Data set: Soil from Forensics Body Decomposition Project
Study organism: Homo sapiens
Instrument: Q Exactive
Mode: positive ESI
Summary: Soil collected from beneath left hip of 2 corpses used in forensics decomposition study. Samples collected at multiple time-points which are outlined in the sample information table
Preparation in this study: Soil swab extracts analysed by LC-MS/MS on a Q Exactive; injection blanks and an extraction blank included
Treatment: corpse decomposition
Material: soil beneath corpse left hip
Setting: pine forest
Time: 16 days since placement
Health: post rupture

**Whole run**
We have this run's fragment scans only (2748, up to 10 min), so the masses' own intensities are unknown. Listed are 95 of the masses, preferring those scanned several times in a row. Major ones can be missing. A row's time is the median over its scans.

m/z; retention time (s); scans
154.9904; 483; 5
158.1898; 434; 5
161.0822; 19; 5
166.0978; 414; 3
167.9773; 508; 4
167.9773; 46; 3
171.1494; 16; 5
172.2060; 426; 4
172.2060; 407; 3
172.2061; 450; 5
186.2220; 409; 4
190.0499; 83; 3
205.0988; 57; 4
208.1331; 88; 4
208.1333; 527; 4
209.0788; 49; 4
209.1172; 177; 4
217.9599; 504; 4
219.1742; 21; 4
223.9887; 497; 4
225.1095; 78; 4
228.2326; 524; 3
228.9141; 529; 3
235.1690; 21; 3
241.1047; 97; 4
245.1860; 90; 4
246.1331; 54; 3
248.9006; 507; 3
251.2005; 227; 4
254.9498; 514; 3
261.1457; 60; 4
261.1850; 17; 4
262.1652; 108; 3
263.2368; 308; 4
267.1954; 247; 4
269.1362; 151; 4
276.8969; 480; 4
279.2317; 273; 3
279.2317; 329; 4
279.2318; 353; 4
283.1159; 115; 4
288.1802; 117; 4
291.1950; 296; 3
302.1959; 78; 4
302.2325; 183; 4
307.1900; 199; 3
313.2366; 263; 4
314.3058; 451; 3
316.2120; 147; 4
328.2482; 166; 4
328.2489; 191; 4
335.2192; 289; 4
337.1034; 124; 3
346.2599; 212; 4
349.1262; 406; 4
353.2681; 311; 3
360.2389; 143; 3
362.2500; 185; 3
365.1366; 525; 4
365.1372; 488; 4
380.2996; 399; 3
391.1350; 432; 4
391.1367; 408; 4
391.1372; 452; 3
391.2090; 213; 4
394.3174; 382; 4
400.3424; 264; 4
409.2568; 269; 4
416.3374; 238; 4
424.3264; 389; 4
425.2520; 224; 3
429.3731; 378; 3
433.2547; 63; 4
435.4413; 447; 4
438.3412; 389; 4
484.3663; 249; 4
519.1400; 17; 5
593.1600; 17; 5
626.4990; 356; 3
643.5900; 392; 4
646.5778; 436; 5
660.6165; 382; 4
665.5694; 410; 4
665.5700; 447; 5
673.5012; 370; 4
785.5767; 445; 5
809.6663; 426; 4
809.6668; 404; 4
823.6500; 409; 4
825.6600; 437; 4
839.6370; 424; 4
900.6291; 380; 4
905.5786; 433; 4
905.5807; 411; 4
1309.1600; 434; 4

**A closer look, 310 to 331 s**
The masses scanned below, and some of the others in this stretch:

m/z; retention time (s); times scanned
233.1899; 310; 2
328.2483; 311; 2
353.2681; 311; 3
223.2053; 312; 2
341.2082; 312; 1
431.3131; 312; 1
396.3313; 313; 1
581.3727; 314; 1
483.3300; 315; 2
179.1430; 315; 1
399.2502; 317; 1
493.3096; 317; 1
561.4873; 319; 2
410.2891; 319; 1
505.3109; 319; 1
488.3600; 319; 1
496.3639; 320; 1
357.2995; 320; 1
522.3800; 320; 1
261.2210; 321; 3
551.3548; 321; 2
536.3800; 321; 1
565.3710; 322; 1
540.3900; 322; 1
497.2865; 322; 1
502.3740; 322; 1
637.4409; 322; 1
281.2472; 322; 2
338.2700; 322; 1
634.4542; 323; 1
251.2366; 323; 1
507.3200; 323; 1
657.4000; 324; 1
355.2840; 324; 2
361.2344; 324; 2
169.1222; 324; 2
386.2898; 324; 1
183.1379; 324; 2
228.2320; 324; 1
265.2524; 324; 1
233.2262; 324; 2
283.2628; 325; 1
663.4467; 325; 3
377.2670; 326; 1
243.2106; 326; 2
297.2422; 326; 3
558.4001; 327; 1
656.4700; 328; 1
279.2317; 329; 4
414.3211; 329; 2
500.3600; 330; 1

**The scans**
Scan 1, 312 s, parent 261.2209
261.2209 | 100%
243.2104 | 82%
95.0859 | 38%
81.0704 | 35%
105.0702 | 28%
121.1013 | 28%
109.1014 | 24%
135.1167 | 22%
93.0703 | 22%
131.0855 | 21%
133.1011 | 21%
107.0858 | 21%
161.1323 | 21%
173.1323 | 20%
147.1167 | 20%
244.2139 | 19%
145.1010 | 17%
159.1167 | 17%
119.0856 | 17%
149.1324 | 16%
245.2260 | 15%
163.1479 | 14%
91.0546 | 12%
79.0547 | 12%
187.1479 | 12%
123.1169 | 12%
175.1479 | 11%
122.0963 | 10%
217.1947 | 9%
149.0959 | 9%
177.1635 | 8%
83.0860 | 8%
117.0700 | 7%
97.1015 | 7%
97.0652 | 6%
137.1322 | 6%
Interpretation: The ion is C18H29O+. Confidence 1.00.
Peak assignments: m/z 261.2209 C18H29O+ precursor; m/z 243.2104 C18H27+; m/z 217.1947 C16H25+; m/z 187.1479 C14H19+; m/z 177.1635 C13H21+; m/z 175.1479 C13H19+; m/z 173.1323 C13H17+; m/z 163.1479 C12H19+; m/z 161.1323 C12H17+; m/z 159.1167 C12H15+; m/z 149.1324 C11H17+; m/z 149.0959 C10H13O+; m/z 147.1167 C11H15+; m/z 145.1010 C11H13+; m/z 137.1322 C10H17+; m/z 131.0855 C10H11+; m/z 123.1169 C9H15+; m/z 119.0856 C9H11+; m/z 117.0700 C9H9+; m/z 109.1014 C8H13+; m/z 107.0858 C8H11+; m/z 105.0702 C8H9+; m/z 97.1015 C7H13+; m/z 97.0652 C6H9O+; m/z 95.0859 C7H11+; m/z 93.0703 C7H9+; m/z 91.0546 C7H7+; m/z 83.0860 C6H11+; m/z 81.0704 C6H9+; m/z 79.0547 C6H7+

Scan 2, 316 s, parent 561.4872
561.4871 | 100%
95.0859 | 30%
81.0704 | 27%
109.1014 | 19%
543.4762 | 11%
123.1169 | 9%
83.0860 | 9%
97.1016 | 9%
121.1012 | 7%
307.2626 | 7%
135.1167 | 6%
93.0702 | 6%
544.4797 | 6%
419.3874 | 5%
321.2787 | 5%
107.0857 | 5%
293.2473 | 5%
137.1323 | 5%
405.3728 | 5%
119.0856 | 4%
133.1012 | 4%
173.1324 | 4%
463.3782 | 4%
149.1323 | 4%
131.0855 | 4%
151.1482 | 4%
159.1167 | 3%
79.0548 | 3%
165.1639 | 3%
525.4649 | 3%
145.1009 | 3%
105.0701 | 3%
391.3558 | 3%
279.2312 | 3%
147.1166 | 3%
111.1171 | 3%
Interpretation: The ion is C36H65O4+. Confidence 1.00.
Peak assignments: m/z 561.4871 C36H65O4+ precursor; m/z 543.4762 C36H63O3+; m/z 463.3782 C29H51O4+; m/z 419.3874 C28H51O2+; m/z 405.3728 C27H49O2+; m/z 321.2787 C21H37O2+; m/z 307.2626 C20H35O2+; m/z 293.2473 C19H33O2+; m/z 279.2312 C18H31O2+; m/z 173.1324 C13H17+; m/z 165.1639 C12H21+; m/z 159.1167 C12H15+; m/z 151.1482 C11H19+; m/z 149.1323 C11H17+; m/z 147.1166 C11H15+; m/z 145.1009 C11H13+; m/z 137.1323 C10H17+; m/z 131.0855 C10H11+; m/z 123.1169 C9H15+; m/z 119.0856 C9H11+; m/z 111.1171 C8H15+; m/z 109.1014 C8H13+; m/z 107.0857 C8H11+; m/z 105.0701 C8H9+; m/z 97.1016 C7H13+; m/z 95.0859 C7H11+; m/z 93.0702 C7H9+; m/z 83.0860 C6H11+; m/z 81.0704 C6H9+; m/z 79.0548 C6H7+

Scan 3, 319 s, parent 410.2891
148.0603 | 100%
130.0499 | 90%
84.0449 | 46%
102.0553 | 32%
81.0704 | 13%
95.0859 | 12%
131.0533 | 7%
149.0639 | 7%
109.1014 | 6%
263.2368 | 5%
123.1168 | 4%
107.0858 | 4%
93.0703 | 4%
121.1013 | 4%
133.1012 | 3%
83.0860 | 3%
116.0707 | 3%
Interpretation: Likely formula C23H39NO5 ([M+H]+, ion C23H40NO5+). Confidence 0.98.
Peak assignments: m/z 263.2368 C18H31O+; m/z 148.0603 C5H10NO4+; m/z 130.0499 C5H8NO3+; m/z 123.1168 C9H15+; m/z 109.1014 C8H13+; m/z 107.0858 C8H11+; m/z 102.0553 C4H8NO2+; m/z 95.0859 C7H11+; m/z 84.0449 C4H6NO+; m/z 81.0704 C6H9+

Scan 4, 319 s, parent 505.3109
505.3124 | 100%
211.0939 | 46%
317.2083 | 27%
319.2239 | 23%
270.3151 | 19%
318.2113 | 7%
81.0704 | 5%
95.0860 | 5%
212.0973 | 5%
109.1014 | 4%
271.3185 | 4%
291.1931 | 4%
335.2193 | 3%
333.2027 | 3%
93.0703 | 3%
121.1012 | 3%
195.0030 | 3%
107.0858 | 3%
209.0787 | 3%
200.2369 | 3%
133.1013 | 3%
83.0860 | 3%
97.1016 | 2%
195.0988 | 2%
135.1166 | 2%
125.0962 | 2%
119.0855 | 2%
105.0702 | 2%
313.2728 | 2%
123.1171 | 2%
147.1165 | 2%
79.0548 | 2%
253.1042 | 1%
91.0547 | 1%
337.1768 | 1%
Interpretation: Likely formula C27H46O7 ([M+Na]+, ion C27H46NaO7+). Confidence 0.73.
Peak assignments: m/z 505.3124 C27H46NaO7+ precursor; m/z 335.2193 C18H32NaO4+; m/z 319.2239 C18H32NaO3+; m/z 317.2083 C18H30NaO3+; m/z 291.1931 C16H28NaO3+; m/z 211.0939 C9H16NaO4+; m/z 209.0787 C9H14NaO4+; m/z 195.0988 C9H16NaO3+; m/z 125.0962 C8H13O+; m/z 119.0855 C9H11+; m/z 109.1014 C8H13+; m/z 107.0858 C8H11+; m/z 105.0702 C8H9+; m/z 97.1016 C7H13+; m/z 95.0860 C7H11+; m/z 93.0703 C7H9+; m/z 83.0860 C6H11+; m/z 81.0704 C6H9+

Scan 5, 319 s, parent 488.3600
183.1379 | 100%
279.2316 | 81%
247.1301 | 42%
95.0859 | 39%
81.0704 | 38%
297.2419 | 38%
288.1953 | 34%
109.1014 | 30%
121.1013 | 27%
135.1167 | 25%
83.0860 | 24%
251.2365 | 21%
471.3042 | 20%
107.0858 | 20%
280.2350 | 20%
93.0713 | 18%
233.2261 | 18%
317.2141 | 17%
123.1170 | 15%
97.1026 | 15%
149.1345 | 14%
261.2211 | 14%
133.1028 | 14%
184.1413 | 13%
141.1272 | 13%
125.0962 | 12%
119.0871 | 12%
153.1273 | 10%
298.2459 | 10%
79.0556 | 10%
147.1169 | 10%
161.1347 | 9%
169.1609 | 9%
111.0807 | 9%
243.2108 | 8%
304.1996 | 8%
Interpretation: By mass alone: 153.1273 C10H17O+, 147.1169 C11H15+, 141.1272 C9H17O+, 125.0962 C8H13O+, 123.1170 C9H15+, 111.0807 C7H11O+, 109.1014 C8H13+, 107.0858 C8H11+, 95.0859 C7H11+, 83.0860 C6H11+, 81.0704 C6H9+. No confident formula. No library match.

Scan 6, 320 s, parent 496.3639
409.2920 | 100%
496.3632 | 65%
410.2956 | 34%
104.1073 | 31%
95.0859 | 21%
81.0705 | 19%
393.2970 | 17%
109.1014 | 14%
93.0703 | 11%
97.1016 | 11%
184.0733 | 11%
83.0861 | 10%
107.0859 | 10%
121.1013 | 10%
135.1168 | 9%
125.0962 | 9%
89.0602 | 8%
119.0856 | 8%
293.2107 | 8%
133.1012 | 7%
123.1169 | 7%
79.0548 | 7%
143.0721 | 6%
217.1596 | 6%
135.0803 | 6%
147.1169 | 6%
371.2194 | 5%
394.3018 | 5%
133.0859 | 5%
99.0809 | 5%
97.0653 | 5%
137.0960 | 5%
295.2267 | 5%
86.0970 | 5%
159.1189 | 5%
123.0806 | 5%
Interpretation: By mass alone: 147.1169 C11H15+, 135.0803 C9H11O+, 125.0962 C8H13O+, 123.1169 C9H15+, 119.0856 C9H11+, 109.1014 C8H13+, 107.0859 C8H11+, 104.1073 C5H14NO+, 97.1016 C7H13+, 95.0859 C7H11+, 93.0703 C7H9+, 89.0602 C4H9O2+, 83.0861 C6H11+, 81.0705 C6H9+, 79.0548 C6H7+. Possible markers: 104.1073 (choline). No confident formula. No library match.

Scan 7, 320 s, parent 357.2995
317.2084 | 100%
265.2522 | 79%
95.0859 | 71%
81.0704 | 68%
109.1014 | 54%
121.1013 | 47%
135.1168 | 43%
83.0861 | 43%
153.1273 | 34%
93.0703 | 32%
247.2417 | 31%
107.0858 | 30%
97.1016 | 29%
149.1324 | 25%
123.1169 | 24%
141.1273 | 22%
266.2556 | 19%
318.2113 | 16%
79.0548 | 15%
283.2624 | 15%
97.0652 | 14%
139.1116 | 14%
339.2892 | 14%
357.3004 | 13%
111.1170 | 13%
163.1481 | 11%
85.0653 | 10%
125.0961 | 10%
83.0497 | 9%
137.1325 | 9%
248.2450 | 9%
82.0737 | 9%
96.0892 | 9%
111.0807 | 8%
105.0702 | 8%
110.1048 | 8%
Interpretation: The ion is C21H41O4+. Confidence 1.00.
Peak assignments: m/z 357.3004 C21H41O4+ precursor; m/z 339.2892 C21H39O3+; m/z 265.2522 C18H33O+; m/z 247.2417 C18H31+; m/z 163.1481 C12H19+; m/z 153.1273 C10H17O+; m/z 149.1324 C11H17+; m/z 141.1273 C9H17O+; m/z 139.1116 C9H15O+; m/z 137.1325 C10H17+; m/z 125.0961 C8H13O+; m/z 123.1169 C9H15+; m/z 111.1170 C8H15+; m/z 111.0807 C7H11O+; m/z 109.1014 C8H13+; m/z 107.0858 C8H11+; m/z 105.0702 C8H9+; m/z 97.1016 C7H13+; m/z 97.0652 C6H9O+; m/z 95.0859 C7H11+; m/z 93.0703 C7H9+; m/z 85.0653 C5H9O+; m/z 83.0861 C6H11+; m/z 83.0497 C5H7O+; m/z 81.0704 C6H9+; m/z 79.0548 C6H7+

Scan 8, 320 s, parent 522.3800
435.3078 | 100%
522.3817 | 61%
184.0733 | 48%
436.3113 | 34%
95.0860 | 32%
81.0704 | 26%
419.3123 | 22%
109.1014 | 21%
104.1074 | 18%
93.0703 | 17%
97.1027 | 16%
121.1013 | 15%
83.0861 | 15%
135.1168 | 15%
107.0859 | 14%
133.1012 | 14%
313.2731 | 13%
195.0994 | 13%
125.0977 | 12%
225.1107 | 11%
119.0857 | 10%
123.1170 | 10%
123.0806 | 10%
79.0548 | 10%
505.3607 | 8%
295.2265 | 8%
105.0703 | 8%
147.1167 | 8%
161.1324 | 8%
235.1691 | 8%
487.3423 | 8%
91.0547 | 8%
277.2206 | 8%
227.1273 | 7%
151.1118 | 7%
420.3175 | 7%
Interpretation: By mass alone: 161.1324 C12H17+, 151.1118 C10H15O+, 147.1167 C11H15+, 123.1170 C9H15+, 123.0806 C8H11O+, 119.0857 C9H11+, 109.1014 C8H13+, 107.0859 C8H11+, 105.0703 C8H9+, 104.1074 C5H14NO+, 95.0860 C7H11+, 93.0703 C7H9+, 91.0547 C7H7+, 83.0861 C6H11+, 81.0704 C6H9+, 79.0548 C6H7+. Possible markers: 104.1074 (choline). No confident formula. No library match.

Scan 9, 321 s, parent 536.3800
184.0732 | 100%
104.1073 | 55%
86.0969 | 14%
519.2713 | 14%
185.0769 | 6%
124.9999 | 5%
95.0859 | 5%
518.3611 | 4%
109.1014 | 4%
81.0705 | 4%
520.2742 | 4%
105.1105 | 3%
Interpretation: By mass alone: 104.1073 C5H14NO+, 86.0969 C5H12N+. Possible markers: 104.1073 (choline). No confident formula. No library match.

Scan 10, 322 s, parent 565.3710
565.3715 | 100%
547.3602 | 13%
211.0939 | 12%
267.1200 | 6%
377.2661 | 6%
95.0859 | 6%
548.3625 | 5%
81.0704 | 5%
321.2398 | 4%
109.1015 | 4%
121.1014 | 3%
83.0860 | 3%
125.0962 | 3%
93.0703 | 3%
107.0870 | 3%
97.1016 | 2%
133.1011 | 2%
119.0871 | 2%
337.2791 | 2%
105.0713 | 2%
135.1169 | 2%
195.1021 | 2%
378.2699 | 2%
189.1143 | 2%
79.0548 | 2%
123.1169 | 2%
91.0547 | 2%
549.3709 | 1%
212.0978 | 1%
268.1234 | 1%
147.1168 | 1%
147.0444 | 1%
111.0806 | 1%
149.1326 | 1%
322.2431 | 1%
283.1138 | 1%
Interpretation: Tentative composition C30H54NaO8+. Confidence 0.70.
Peak assignments: m/z 565.3715 C30H54NaO8+ precursor; m/z 547.3602 C30H52NaO7+; m/z 377.2661 C21H38NaO4+; m/z 321.2398 C18H34NaO3+; m/z 267.1200 C12H20NaO5+; m/z 211.0939 C9H16NaO4+; m/z 195.1021 C11H15O3+; m/z 149.1326 C11H17+; m/z 147.1168 C11H15+; m/z 147.0444 C9H7O2+; m/z 125.0962 C8H13O+; m/z 123.1169 C9H15+; m/z 111.0806 C7H11O+; m/z 109.1015 C8H13+; m/z 97.1016 C7H13+; m/z 95.0859 C7H11+; m/z 93.0703 C7H9+; m/z 91.0547 C7H7+; m/z 83.0860 C6H11+; m/z 81.0704 C6H9+; m/z 79.0548 C6H7+

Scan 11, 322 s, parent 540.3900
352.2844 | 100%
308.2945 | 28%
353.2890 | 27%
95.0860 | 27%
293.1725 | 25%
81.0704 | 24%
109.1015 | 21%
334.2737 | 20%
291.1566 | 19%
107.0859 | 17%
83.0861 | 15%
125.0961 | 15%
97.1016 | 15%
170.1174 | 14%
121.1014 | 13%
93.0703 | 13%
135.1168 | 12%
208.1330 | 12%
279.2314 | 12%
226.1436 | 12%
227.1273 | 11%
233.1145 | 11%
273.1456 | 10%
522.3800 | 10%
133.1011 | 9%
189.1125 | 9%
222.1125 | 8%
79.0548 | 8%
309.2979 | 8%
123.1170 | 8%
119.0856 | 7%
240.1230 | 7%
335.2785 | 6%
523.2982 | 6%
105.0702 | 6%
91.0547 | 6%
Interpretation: Tentative composition C30H54NO7+. This spectrum alone may not be enough to confirm it. Confidence 0.58.
Peak assignments: m/z 522.3800 C30H52NO6+; m/z 352.2844 C21H38NO3+; m/z 334.2737 C21H36NO2+; m/z 308.2945 C20H38NO+; m/z 279.2314 C18H31O2+; m/z 240.1230 C12H18NO4+; m/z 227.1273 C12H19O4+; m/z 226.1436 C12H20NO3+; m/z 222.1125 C12H16NO3+; m/z 208.1330 C12H18NO2+; m/z 189.1125 C9H17O4+; m/z 170.1174 C9H16NO2+; m/z 125.0961 C8H13O+; m/z 123.1170 C9H15+; m/z 119.0856 C9H11+; m/z 109.1015 C8H13+; m/z 107.0859 C8H11+; m/z 105.0702 C8H9+; m/z 97.1016 C7H13+; m/z 95.0860 C7H11+; m/z 93.0703 C7H9+; m/z 91.0547 C7H7+; m/z 83.0861 C6H11+; m/z 81.0704 C6H9+; m/z 79.0548 C6H7+

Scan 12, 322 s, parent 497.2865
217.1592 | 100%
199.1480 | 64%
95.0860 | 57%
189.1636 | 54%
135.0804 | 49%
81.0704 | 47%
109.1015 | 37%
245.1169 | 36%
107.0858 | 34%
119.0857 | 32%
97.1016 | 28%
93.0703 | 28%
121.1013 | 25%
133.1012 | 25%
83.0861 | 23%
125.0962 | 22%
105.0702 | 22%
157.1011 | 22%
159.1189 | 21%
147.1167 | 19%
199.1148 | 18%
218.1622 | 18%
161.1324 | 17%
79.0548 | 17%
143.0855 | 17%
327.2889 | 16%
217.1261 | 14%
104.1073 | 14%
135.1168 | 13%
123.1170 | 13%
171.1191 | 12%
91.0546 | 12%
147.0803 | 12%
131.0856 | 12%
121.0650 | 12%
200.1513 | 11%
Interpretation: By mass alone: 161.1324 C12H17+, 157.1011 C12H13+, 147.1167 C11H15+, 143.0855 C11H11+, 135.0804 C9H11O+, 131.0856 C10H11+, 125.0962 C8H13O+, 123.1170 C9H15+, 121.0650 C8H9O+, 119.0857 C9H11+, 109.1015 C8H13+, 107.0858 C8H11+, 105.0702 C8H9+, 104.1073 C5H14NO+, 97.1016 C7H13+, 95.0860 C7H11+, 93.0703 C7H9+, 91.0546 C7H7+, 83.0861 C6H11+, 81.0704 C6H9+, 79.0548 C6H7+. Candidate ion formulas, none certain: C25H41N2O8+ 0.10. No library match.

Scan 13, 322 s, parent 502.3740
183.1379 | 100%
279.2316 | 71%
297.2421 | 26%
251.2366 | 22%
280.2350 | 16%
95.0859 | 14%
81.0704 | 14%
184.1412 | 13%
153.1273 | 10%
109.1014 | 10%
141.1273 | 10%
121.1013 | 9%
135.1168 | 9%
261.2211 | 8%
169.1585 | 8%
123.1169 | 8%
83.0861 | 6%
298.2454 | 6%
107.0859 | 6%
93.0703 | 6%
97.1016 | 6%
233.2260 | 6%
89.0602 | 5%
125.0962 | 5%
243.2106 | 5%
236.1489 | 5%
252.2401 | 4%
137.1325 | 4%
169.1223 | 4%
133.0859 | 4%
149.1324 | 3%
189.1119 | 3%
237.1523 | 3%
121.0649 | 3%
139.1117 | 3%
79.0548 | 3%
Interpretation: Likely formula C27H48O7 ([M+NH4]+, ion C27H52NO7+). A better scan would help confirm this. Confidence 0.79.
Peak assignments: m/z 297.2421 C18H33O3+; m/z 279.2316 C18H31O2+; m/z 261.2211 C18H29O+; m/z 251.2366 C17H31O+; m/z 243.2106 C18H27+; m/z 236.1489 C10H22NO5+; m/z 233.2260 C17H29+; m/z 183.1379 C11H19O2+; m/z 169.1585 C11H21O+; m/z 153.1273 C10H17O+; m/z 141.1273 C9H17O+; m/z 137.1325 C10H17+; m/z 125.0962 C8H13O+; m/z 123.1169 C9H15+; m/z 109.1014 C8H13+; m/z 107.0859 C8H11+; m/z 97.1016 C7H13+; m/z 95.0859 C7H11+; m/z 93.0703 C7H9+; m/z 83.0861 C6H11+; m/z 81.0704 C6H9+
Chance of each structure for C27H48O7 [M+NH4]+: CCCCCCC(C)(C)c1ccc(OCCOCCOCCOCCOCCOCCO)cc1 (0.15); CCCCCCCCCc1ccc(OCCOCCOCCOCCOCCOCCO)cc1 (0.10); none of these (0.75)

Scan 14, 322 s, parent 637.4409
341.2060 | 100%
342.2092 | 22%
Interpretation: Candidate ion formulas, none certain: C35H61N2O8+ 0.19. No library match.

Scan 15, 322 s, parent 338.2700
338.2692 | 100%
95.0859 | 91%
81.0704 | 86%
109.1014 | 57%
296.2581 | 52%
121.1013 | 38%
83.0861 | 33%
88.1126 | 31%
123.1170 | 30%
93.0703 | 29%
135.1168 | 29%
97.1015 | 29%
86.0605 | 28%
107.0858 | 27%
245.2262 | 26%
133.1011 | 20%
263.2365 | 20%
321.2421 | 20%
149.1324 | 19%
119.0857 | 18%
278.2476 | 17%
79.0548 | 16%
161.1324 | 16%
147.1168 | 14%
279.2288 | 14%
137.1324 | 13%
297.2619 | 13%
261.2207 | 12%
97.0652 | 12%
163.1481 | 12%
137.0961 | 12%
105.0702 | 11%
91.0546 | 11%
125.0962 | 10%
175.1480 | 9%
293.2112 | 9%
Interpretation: The ion is C20H36NO3+. Confidence 0.99.
Peak assignments: m/z 338.2692 C20H36NO3+ precursor; m/z 321.2421 C20H33O3+; m/z 296.2581 C18H34NO2+; m/z 293.2112 C18H29O3+; m/z 278.2476 C18H32NO+; m/z 263.2365 C18H31O+; m/z 261.2207 C18H29O+; m/z 245.2262 C18H29+; m/z 175.1480 C13H19+; m/z 163.1481 C12H19+; m/z 161.1324 C12H17+; m/z 149.1324 C11H17+; m/z 147.1168 C11H15+; m/z 137.1324 C10H17+; m/z 137.0961 C9H13O+; m/z 125.0962 C8H13O+; m/z 123.1170 C9H15+; m/z 119.0857 C9H11+; m/z 109.1014 C8H13+; m/z 107.0858 C8H11+; m/z 105.0702 C8H9+; m/z 97.1015 C7H13+; m/z 97.0652 C6H9O+; m/z 95.0859 C7H11+; m/z 93.0703 C7H9+; m/z 91.0546 C7H7+; m/z 88.1126 C5H14N+; m/z 86.0605 C4H8NO+; m/z 83.0861 C6H11+; m/z 81.0704 C6H9+; m/z 79.0548 C6H7+

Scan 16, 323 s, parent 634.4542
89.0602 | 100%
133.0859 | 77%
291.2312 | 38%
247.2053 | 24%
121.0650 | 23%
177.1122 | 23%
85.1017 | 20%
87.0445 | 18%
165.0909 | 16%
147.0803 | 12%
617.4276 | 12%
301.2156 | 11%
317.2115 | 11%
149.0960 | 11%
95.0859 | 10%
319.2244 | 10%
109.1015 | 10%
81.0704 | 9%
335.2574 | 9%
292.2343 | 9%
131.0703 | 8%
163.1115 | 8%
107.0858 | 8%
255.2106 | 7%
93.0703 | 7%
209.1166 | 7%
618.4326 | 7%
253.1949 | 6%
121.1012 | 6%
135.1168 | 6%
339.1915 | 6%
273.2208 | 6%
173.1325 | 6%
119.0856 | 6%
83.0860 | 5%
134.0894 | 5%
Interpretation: [M+NH4]+ of C33H60O10; best candidate, uncertain: Nonoxynol-9, CCCCCCCCCc1ccc(OCCOCCOCCOCCOCCOCCOCCOCCOCCO)cc1. Confidence 0.51.
Peak assignments: m/z 617.4276 C33H61O10+; m/z 335.2574 C21H35O3+; m/z 317.2115 C20H29O3+; m/z 301.2156 C20H29O2+; m/z 273.2208 C19H29O+; m/z 255.2106 C19H27+; m/z 253.1949 C19H25+; m/z 247.2053 C17H27O+; m/z 209.1166 C12H17O3+; m/z 177.1122 C8H17O4+; m/z 173.1325 C13H17+; m/z 165.0909 C10H13O2+; m/z 163.1115 C11H15O+; m/z 149.0960 C10H13O+; m/z 147.0803 C10H11O+; m/z 131.0703 C6H11O3+; m/z 121.0650 C8H9O+; m/z 119.0856 C9H11+; m/z 109.1015 C8H13+; m/z 107.0858 C8H11+; m/z 95.0859 C7H11+; m/z 93.0703 C7H9+; m/z 89.0602 C4H9O2+; m/z 87.0445 C4H7O2+; m/z 85.1017 C6H13+; m/z 83.0860 C6H11+; m/z 81.0704 C6H9+
Chance of each structure for C33H60O10 [M+NH4]+: Nonoxynol-9, CCCCCCCCCc1ccc(OCCOCCOCCOCCOCCOCCOCCOCCOCCO)cc1 (0.51); CCCCCCC(C)(C)c1ccc(OCCOCCOCCOCCOCCOCCOCCOCCOCCO)cc1 (0.08); CCC(C)CC(C)(CC)c1ccc(OCCOCCOCCOCCOCCOCCOCCOCCOCCO)cc1 (0.06); CCC(C)CCC(CC)c1ccc(OCCOCCOCCOCCOCCOCCOCCOCCOCCO)cc1 (0.06); none of these (0.29)

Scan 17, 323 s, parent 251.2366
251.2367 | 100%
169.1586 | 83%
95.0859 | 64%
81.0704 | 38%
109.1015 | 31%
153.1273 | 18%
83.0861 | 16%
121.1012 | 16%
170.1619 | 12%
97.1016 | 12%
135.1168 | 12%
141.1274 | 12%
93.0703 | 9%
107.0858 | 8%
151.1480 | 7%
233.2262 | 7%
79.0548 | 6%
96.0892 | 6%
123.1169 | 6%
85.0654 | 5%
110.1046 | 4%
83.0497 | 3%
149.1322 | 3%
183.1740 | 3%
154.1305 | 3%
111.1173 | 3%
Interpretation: The ion is C17H31O+. Confidence 1.00. Likely class: Organooxygen compounds.
Peak assignments: m/z 251.2367 C17H31O+ precursor; m/z 233.2262 C17H29+; m/z 169.1586 C11H21O+; m/z 153.1273 C10H17O+; m/z 151.1480 C11H19+; m/z 141.1274 C9H17O+; m/z 123.1169 C9H15+; m/z 109.1015 C8H13+; m/z 107.0858 C8H11+; m/z 97.1016 C7H13+; m/z 95.0859 C7H11+; m/z 93.0703 C7H9+; m/z 85.0654 C5H9O+; m/z 83.0861 C6H11+; m/z 83.0497 C5H7O+; m/z 81.0704 C6H9+; m/z 79.0548 C6H7+

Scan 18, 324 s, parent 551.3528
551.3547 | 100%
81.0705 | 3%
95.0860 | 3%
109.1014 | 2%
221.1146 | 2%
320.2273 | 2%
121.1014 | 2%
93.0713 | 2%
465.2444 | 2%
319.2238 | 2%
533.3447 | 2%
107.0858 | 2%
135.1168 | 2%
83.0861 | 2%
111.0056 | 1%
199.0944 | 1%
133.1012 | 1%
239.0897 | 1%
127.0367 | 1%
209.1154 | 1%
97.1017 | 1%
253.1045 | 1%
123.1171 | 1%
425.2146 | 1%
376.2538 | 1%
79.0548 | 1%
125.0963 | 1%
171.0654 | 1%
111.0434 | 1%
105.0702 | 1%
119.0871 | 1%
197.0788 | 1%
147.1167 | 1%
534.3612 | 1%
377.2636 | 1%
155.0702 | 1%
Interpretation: Tentative composition C29H52NaO8+. Another ion of the same compound would help confirm this. Confidence 0.51.
Peak assignments: m/z 551.3547 C29H52NaO8+ precursor; m/z 533.3447 C29H50NaO7+; m/z 425.2146 C20H34NaO8+; m/z 319.2238 C18H32NaO3+; m/z 253.1045 C11H18NaO5+; m/z 239.0897 C10H16NaO5+; m/z 221.1146 C11H18NaO3+; m/z 209.1154 C10H18NaO3+; m/z 199.0944 C8H16NaO4+; m/z 197.0788 C8H14NaO4+; m/z 171.0654 C8H11O4+; m/z 155.0702 C8H11O3+; m/z 147.1167 C11H15+; m/z 127.0367 C4H8NaO3+; m/z 125.0963 C8H13O+; m/z 123.1171 C9H15+; m/z 111.0434 C6H7O2+; m/z 111.0056 C3H4NaO3+; m/z 109.1014 C8H13+; m/z 107.0858 C8H11+; m/z 105.0702 C8H9+; m/z 97.1017 C7H13+; m/z 95.0860 C7H11+; m/z 83.0861 C6H11+; m/z 81.0705 C6H9+; m/z 79.0548 C6H7+

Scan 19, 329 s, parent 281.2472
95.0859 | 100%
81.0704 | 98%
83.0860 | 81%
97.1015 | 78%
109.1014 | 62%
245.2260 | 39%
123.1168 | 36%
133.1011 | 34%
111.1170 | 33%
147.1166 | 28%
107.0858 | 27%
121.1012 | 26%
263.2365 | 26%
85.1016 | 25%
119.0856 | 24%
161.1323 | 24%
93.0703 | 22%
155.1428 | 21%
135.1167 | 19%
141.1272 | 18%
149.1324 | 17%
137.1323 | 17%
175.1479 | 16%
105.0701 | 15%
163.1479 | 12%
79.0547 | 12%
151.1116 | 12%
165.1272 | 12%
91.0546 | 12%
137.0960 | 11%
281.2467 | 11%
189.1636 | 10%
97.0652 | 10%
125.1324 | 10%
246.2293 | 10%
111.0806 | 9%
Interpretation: The ion is C18H33O2+. Confidence 1.00.
Peak assignments: m/z 281.2467 C18H33O2+ precursor; m/z 263.2365 C18H31O+; m/z 245.2260 C18H29+; m/z 165.1272 C11H17O+; m/z 163.1479 C12H19+; m/z 155.1428 C10H19O+; m/z 151.1116 C10H15O+; m/z 149.1324 C11H17+; m/z 147.1166 C11H15+; m/z 141.1272 C9H17O+; m/z 137.1323 C10H17+; m/z 137.0960 C9H13O+; m/z 125.1324 C9H17+; m/z 123.1168 C9H15+; m/z 119.0856 C9H11+; m/z 111.1170 C8H15+; m/z 111.0806 C7H11O+; m/z 109.1014 C8H13+; m/z 107.0858 C8H11+; m/z 105.0701 C8H9+; m/z 97.1015 C7H13+; m/z 97.0652 C6H9O+; m/z 95.0859 C7H11+; m/z 93.0703 C7H9+; m/z 91.0546 C7H7+; m/z 85.1016 C6H13+; m/z 83.0860 C6H11+; m/z 81.0704 C6H9+; m/z 79.0547 C6H7+

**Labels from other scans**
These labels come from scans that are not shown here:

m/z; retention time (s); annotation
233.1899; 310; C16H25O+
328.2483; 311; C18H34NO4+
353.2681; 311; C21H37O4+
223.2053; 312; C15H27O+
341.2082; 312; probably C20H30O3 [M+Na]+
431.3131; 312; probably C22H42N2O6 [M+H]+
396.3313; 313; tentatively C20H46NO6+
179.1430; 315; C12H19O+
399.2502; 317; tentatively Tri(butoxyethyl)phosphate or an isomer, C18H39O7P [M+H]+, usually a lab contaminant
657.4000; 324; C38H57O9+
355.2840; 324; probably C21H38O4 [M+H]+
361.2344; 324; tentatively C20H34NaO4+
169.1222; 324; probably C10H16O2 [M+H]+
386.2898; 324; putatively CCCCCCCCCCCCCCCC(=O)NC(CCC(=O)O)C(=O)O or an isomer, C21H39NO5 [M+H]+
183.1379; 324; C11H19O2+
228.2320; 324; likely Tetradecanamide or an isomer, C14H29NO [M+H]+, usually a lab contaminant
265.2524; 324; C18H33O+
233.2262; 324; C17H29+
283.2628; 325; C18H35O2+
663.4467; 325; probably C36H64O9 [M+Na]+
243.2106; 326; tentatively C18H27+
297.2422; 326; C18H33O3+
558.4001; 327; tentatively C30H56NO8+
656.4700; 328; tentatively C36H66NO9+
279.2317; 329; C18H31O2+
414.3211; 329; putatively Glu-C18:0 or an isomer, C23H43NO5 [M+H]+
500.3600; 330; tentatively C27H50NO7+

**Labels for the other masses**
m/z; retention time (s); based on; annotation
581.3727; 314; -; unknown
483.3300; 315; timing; probably [M+H]+ of the molecule that gives 505.3109 (C27H46O7)
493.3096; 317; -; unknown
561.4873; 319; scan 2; C36H65O4+
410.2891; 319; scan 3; probably C23H39NO5 [M+H]+
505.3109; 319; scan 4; probably C27H46O7 [M+Na]+
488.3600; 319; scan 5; unknown
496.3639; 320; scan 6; unknown
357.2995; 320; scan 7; C21H41O4+
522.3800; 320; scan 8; unknown
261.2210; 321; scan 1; C18H29O+
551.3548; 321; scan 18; tentatively C29H52NaO8+
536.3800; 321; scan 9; unknown
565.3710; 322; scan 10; tentatively C30H54NaO8+
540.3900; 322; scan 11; tentatively C30H54NO7+
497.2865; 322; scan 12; unknown
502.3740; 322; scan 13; probably C27H48O7 [M+NH4]+
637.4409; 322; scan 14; unknown
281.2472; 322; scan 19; C18H33O2+
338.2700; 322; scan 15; C20H36NO3+
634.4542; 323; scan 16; tentatively Nonoxynol-9, C33H60O10 [M+NH4]+, usually a lab contaminant
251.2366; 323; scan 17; C17H31O+
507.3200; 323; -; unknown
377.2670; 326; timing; probably [M+Na]+ of the molecule that gives 355.2840 (C21H38O4)

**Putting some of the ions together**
- At 319 s, 2 masses probably come from one molecule, C27H46O7: 505.3109 [M+Na]+ and 483.3300 [M+H]+.
- At 324 s, 2 masses probably come from one molecule, C21H38O4: 355.2840 [M+H]+ and 377.2670 [M+Na]+.